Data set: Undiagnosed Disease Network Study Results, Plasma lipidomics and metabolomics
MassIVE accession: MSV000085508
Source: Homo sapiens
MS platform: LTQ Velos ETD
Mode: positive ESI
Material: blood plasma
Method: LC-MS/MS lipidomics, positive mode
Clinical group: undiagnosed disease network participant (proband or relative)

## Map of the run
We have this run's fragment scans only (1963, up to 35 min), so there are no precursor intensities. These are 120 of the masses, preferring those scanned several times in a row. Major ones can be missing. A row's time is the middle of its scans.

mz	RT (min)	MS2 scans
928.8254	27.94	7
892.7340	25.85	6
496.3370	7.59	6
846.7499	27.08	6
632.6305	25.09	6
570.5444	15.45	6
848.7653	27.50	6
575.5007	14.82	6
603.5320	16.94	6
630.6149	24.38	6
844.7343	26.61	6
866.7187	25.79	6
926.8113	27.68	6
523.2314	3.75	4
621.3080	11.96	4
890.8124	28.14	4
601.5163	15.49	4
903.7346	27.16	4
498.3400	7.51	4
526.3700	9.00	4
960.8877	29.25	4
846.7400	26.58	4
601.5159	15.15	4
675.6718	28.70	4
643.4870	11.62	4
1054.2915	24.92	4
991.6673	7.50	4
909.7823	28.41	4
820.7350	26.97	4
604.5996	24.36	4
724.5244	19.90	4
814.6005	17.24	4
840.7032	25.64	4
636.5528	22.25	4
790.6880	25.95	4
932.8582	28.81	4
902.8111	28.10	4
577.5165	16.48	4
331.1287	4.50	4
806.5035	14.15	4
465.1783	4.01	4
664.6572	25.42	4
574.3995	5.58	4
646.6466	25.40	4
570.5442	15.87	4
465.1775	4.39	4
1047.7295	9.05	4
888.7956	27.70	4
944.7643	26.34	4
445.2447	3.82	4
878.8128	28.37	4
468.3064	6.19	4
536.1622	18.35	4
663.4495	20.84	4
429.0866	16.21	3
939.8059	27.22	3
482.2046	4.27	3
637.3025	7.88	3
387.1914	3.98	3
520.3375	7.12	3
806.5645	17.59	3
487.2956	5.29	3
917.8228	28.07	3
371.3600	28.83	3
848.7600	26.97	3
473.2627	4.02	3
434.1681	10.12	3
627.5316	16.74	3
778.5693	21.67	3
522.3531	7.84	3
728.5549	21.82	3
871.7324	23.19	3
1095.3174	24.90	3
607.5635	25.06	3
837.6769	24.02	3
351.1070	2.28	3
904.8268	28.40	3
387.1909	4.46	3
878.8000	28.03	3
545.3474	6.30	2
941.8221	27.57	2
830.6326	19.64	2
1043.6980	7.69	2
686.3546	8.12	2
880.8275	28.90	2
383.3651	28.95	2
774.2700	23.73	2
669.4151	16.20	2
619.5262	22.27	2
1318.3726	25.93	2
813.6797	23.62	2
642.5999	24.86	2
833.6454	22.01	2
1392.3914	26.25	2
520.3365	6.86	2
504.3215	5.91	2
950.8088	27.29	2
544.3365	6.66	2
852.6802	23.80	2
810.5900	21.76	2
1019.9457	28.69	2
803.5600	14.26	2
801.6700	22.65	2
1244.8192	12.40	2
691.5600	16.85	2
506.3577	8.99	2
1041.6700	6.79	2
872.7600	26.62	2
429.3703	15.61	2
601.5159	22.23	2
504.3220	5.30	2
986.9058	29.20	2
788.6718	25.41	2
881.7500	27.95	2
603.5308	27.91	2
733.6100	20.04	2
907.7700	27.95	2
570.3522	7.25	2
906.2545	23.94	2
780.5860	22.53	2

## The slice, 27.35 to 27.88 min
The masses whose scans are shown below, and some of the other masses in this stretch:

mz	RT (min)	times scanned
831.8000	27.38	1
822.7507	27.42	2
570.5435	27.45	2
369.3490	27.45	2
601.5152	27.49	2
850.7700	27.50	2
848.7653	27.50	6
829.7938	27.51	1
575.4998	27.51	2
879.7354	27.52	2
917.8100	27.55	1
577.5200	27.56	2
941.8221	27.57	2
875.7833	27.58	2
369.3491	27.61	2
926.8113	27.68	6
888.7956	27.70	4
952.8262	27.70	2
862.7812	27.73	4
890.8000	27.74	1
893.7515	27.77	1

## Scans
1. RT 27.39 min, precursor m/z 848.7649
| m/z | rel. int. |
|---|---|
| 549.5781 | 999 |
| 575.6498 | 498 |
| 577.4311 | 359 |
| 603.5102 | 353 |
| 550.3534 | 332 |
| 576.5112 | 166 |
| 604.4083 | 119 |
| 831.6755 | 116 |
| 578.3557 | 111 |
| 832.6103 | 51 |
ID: Tentative composition C53H102NO6+.

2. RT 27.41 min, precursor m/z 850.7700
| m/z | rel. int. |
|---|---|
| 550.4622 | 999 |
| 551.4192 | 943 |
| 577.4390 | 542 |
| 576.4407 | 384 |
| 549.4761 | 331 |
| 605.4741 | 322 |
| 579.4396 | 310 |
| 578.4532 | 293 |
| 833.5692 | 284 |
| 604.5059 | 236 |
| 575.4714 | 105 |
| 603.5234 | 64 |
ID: Tentative composition C53H102NO6+. The selected precursor is its M+2 isotope peak.

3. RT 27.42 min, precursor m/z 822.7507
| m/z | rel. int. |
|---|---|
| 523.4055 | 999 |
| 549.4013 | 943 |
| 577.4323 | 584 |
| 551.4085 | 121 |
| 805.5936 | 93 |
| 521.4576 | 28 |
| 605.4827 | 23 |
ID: Tentative composition C51H100NO6+. This scan alone may not settle the call. Much of the strong signal is not assigned to this ion.

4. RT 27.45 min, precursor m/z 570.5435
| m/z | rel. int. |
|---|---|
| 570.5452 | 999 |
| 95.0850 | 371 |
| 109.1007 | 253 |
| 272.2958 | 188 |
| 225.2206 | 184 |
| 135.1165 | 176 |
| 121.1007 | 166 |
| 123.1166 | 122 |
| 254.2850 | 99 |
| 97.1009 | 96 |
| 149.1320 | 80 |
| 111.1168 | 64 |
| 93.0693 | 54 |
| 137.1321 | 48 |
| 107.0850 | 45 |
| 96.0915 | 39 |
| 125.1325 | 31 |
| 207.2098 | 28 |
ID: Tentative composition C35H72NO4+. This scan alone may not settle the call. (p = 0.53).
Assigned peaks: 570.5452: C35H72NO4+ precursor; 225.2206: C15H29O+; 207.2098: C15H27+; 149.1320: C11H17+; 137.1321: C10H17+; 135.1165: C10H15+; 125.1325: C9H17+; 123.1166: C9H15+; 121.1007: C9H13+; 111.1168: C8H15+; 109.1007: C8H13+; 107.0850: C8H11+; 97.1009: C7H13+; 95.0850: C7H11+; 93.0693: C7H9+

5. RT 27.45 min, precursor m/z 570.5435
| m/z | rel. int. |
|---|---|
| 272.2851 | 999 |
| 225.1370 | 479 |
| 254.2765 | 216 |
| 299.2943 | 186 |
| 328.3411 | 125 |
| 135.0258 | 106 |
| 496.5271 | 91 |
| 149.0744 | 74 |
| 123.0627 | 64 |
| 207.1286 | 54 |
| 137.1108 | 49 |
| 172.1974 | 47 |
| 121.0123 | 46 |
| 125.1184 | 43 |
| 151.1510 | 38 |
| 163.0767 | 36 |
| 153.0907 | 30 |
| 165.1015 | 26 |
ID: Tentative composition C35H72NO4+. This scan alone may not settle the call.

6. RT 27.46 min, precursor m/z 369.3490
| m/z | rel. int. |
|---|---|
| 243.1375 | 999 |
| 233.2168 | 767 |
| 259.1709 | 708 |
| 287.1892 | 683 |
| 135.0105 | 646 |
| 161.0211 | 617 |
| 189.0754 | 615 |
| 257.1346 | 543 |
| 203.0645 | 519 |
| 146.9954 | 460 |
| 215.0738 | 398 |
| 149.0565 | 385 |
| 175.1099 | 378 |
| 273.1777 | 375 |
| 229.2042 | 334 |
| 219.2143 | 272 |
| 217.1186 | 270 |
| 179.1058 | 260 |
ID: Composition C27H45+; not identified further. This scan alone may not settle the call. Much of the strong signal is not assigned to this ion.

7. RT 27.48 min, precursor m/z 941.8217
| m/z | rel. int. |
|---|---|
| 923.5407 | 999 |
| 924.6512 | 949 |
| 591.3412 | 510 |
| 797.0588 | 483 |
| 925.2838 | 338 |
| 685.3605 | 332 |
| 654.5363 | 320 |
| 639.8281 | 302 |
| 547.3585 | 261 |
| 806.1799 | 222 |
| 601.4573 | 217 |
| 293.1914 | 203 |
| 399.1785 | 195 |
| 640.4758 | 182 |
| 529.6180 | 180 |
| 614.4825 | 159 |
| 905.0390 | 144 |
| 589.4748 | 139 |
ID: Tentative composition C59H109N2O6+. This ion alone may not settle the call.

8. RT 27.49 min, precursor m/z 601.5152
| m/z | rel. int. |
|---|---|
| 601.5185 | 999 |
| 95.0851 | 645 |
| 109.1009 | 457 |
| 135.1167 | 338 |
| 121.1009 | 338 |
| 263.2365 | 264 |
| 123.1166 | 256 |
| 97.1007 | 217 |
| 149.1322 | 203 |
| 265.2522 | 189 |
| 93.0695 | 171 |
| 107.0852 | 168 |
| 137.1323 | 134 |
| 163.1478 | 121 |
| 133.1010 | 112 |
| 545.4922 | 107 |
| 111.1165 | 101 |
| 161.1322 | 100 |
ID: Tentative composition C39H69O4+. (p = 0.85).
Assigned peaks: 601.5185: C39H69O4+ precursor; 545.4922: C36H65O3+ (C3H4O lost); 265.2522: C18H33O+; 263.2365: C18H31O+; 163.1478: C12H19+; 161.1322: C12H17+; 149.1322: C11H17+; 137.1323: C10H17+; 135.1167: C10H15+; 133.1010: C10H13+; 123.1166: C9H15+; 121.1009: C9H13+; 111.1165: C8H15+; 109.1009: C8H13+; 107.0852: C8H11+; 97.1007: C7H13+; 95.0851: C7H11+; 93.0695: C7H9+

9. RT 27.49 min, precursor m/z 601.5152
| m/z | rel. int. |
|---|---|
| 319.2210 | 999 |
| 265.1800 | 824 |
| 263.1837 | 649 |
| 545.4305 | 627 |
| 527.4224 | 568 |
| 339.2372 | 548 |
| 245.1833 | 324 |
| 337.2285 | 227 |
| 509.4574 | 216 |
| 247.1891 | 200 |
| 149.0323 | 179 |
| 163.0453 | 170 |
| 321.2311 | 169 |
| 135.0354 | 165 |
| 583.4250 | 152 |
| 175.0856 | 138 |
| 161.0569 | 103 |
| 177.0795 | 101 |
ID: Tentative composition C39H69O4+. This scan alone may not settle the call. Much of the strong signal is not assigned to this ion.

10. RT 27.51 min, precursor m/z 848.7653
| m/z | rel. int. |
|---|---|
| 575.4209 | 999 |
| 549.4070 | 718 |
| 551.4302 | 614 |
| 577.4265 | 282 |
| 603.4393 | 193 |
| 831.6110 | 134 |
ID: Composition C53H102NO6+; not identified further. This scan alone may not settle the call. Much of the strong signal is not assigned to this ion.

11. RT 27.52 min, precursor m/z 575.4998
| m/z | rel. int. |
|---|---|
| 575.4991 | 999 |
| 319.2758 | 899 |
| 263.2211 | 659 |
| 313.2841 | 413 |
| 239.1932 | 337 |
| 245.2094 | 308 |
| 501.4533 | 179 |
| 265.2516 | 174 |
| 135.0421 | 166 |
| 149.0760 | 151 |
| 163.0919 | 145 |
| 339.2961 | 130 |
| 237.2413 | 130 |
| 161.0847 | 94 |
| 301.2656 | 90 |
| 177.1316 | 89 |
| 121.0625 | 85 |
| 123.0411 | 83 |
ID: Composition C37H67O4+; not identified further. This scan alone may not settle the call. Much of the strong signal is not assigned to this ion.

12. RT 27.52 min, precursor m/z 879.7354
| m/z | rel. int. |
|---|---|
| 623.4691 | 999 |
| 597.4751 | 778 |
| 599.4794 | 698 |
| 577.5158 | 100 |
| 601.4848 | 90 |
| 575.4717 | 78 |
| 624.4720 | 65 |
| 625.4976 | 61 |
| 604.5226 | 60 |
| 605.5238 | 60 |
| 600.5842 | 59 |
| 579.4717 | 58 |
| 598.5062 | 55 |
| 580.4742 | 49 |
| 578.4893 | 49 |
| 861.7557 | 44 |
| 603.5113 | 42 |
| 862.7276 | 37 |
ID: Composition C55H100NaO6+; not identified further. This scan alone may not settle the call.

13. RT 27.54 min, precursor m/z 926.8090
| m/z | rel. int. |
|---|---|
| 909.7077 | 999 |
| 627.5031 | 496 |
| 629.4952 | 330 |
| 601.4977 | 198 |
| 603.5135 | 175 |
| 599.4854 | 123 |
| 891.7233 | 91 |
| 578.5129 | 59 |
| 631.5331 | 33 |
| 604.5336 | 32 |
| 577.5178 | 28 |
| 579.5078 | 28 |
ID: Composition C59H108NO6+; not identified further. This scan alone may not settle the call. Much of the strong signal is not assigned to this ion.

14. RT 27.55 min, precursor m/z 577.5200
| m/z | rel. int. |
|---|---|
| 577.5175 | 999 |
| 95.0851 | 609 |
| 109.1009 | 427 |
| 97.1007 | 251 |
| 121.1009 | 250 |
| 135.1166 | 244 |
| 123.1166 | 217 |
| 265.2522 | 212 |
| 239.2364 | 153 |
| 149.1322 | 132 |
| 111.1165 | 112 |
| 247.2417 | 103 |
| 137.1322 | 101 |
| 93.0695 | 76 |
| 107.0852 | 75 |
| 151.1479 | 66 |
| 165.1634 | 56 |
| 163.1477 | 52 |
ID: Fragments with one fitting formula: 165.1634 C12H21+, 163.1477 C12H19+, 151.1479 C11H19+, 149.1322 C11H17+, 137.1322 C10H17+, 135.1166 C10H15+, 123.1166 C9H15+, 121.1009 C9H13+, 111.1165 C8H15+, 109.1009 C8H13+, 107.0852 C8H11+, 97.1007 C7H13+, 95.0851 C7H11+, 93.0695 C7H9+.

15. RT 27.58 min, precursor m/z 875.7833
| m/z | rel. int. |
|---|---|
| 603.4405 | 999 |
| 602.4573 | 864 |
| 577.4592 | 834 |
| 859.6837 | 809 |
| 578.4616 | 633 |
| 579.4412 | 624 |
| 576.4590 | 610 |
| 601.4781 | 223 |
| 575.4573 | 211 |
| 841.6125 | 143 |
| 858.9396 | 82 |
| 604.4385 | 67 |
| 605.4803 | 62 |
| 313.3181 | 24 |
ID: Tentative composition C55H104NO6+. The selected precursor is its M+1 isotope peak.

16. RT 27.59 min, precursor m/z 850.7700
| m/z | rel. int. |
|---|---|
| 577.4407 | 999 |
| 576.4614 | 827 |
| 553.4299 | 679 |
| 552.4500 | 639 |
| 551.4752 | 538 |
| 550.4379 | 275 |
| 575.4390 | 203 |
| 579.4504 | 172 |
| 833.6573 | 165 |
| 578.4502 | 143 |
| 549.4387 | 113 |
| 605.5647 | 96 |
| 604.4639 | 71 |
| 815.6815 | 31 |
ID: Tentative composition C53H102NO6+. The selected precursor is its M+2 isotope peak.

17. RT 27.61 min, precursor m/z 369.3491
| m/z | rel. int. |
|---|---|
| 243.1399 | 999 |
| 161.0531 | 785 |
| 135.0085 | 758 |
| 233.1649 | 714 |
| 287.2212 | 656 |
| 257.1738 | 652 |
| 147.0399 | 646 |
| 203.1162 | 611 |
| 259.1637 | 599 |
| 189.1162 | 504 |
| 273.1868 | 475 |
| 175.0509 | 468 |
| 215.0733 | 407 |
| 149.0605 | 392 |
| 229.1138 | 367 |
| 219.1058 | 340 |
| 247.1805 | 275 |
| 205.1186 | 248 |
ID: Composition C27H45+; not identified further. This scan alone may not settle the call. Much of the strong signal is not assigned to this ion.

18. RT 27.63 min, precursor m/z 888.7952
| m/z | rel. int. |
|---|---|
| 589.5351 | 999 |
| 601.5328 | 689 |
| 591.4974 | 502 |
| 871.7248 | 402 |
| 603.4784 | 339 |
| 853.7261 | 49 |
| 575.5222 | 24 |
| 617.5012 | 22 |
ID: Tentative composition C56H106NO6+. This scan alone may not settle the call.

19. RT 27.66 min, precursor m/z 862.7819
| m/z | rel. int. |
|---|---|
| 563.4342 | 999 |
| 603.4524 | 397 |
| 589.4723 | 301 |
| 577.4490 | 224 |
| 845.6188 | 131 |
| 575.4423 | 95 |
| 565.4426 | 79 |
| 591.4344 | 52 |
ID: Tentative composition C54H104NO6+. This scan alone may not settle the call. Much of the strong signal is not assigned to this ion.

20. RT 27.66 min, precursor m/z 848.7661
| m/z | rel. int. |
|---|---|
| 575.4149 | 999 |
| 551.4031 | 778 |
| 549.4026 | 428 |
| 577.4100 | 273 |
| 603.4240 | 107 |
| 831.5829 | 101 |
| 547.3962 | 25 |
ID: Tentative composition C53H102NO6+. Much of the strong signal is not assigned to this ion.

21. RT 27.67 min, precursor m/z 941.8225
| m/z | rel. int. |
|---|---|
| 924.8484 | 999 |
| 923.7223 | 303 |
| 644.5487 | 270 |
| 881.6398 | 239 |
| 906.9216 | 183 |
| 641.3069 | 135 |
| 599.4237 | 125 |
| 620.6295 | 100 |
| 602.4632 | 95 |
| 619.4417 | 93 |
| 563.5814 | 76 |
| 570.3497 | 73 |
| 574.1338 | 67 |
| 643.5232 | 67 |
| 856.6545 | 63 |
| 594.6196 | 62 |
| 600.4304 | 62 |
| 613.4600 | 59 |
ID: Tentative composition C59H109N2O6+. This ion alone may not settle the call.

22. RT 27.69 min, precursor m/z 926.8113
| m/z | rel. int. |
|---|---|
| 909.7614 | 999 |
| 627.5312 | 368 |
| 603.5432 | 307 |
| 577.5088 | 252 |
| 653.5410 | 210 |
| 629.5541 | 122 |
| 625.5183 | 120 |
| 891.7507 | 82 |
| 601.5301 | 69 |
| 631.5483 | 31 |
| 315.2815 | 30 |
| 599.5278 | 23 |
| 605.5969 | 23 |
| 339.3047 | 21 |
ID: Composition C59H108NO6+; not identified further.

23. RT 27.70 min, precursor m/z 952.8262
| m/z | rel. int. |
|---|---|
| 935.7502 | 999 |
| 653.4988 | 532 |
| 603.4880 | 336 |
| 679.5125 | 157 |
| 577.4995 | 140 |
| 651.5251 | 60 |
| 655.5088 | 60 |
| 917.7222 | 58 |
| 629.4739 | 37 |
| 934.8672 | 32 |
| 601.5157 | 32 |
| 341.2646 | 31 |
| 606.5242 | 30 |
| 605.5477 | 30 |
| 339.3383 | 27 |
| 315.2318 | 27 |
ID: Tentative composition C61H110NO6+. Much of the strong signal is not assigned to this ion.

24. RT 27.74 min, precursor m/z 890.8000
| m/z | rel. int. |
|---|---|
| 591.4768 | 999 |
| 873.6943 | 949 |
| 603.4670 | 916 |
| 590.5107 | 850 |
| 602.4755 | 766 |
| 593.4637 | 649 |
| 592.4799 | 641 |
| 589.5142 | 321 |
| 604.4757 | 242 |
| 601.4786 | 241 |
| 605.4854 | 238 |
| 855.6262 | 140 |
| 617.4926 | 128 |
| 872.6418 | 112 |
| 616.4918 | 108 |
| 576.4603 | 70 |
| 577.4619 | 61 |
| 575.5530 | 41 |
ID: Tentative composition C56H106NO6+. The selected precursor is its M+2 isotope peak.

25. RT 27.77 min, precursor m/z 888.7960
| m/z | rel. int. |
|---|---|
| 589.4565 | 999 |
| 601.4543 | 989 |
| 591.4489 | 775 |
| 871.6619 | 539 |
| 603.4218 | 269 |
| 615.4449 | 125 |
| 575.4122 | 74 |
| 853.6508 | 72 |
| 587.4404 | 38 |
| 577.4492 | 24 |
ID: Composition C56H106NO6+; not identified further. This scan alone may not settle the call. Much of the strong signal is not assigned to this ion.

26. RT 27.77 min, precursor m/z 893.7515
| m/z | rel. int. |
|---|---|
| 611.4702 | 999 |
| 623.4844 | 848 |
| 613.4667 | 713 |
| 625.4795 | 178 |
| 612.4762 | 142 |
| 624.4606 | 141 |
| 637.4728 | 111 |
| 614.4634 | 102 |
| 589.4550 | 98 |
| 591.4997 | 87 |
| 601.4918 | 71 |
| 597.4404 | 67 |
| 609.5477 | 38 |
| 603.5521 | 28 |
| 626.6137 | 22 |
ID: Composition C56H102NaO6+; not identified further. This scan alone may not settle the call.

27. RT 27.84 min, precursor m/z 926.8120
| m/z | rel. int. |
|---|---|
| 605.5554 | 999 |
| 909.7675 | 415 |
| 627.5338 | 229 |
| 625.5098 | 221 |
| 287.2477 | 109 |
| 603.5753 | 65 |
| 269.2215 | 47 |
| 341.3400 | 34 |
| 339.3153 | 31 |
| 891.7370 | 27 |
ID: Composition C59H108NO6+; not identified further.

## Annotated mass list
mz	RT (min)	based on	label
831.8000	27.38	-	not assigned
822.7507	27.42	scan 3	tentatively C51H100NO6+ (the spectrum may be mixed)
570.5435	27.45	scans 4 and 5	tentatively C35H72NO4+
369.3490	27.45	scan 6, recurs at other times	probably C27H45+ (the spectrum may be mixed) (perhaps background, or a peak's tail)
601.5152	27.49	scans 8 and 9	tentatively C39H69O4+
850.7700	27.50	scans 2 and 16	perhaps an isotope peak of C53H102NO6+
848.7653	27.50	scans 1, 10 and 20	tentatively C53H102NO6+
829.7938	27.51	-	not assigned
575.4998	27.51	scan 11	probably C37H67O4+ (the spectrum may be mixed)
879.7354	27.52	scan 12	probably C55H100NaO6+
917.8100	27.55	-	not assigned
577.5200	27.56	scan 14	not assigned
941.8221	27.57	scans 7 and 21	tentatively C59H109N2O6+
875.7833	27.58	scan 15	perhaps an isotope peak of C55H104NO6+
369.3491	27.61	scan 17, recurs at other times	probably C27H45+ (the spectrum may be mixed) (perhaps background, or a peak's tail)
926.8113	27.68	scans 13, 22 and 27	probably C59H108NO6+ (the spectrum may be mixed)
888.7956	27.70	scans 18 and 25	tentatively C56H106NO6+
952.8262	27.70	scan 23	tentatively C61H110NO6+ (the spectrum may be mixed)
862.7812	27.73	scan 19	tentatively C54H104NO6+ (the spectrum may be mixed)
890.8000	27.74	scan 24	perhaps an isotope peak of C56H106NO6+
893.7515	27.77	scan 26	probably C56H102NaO6+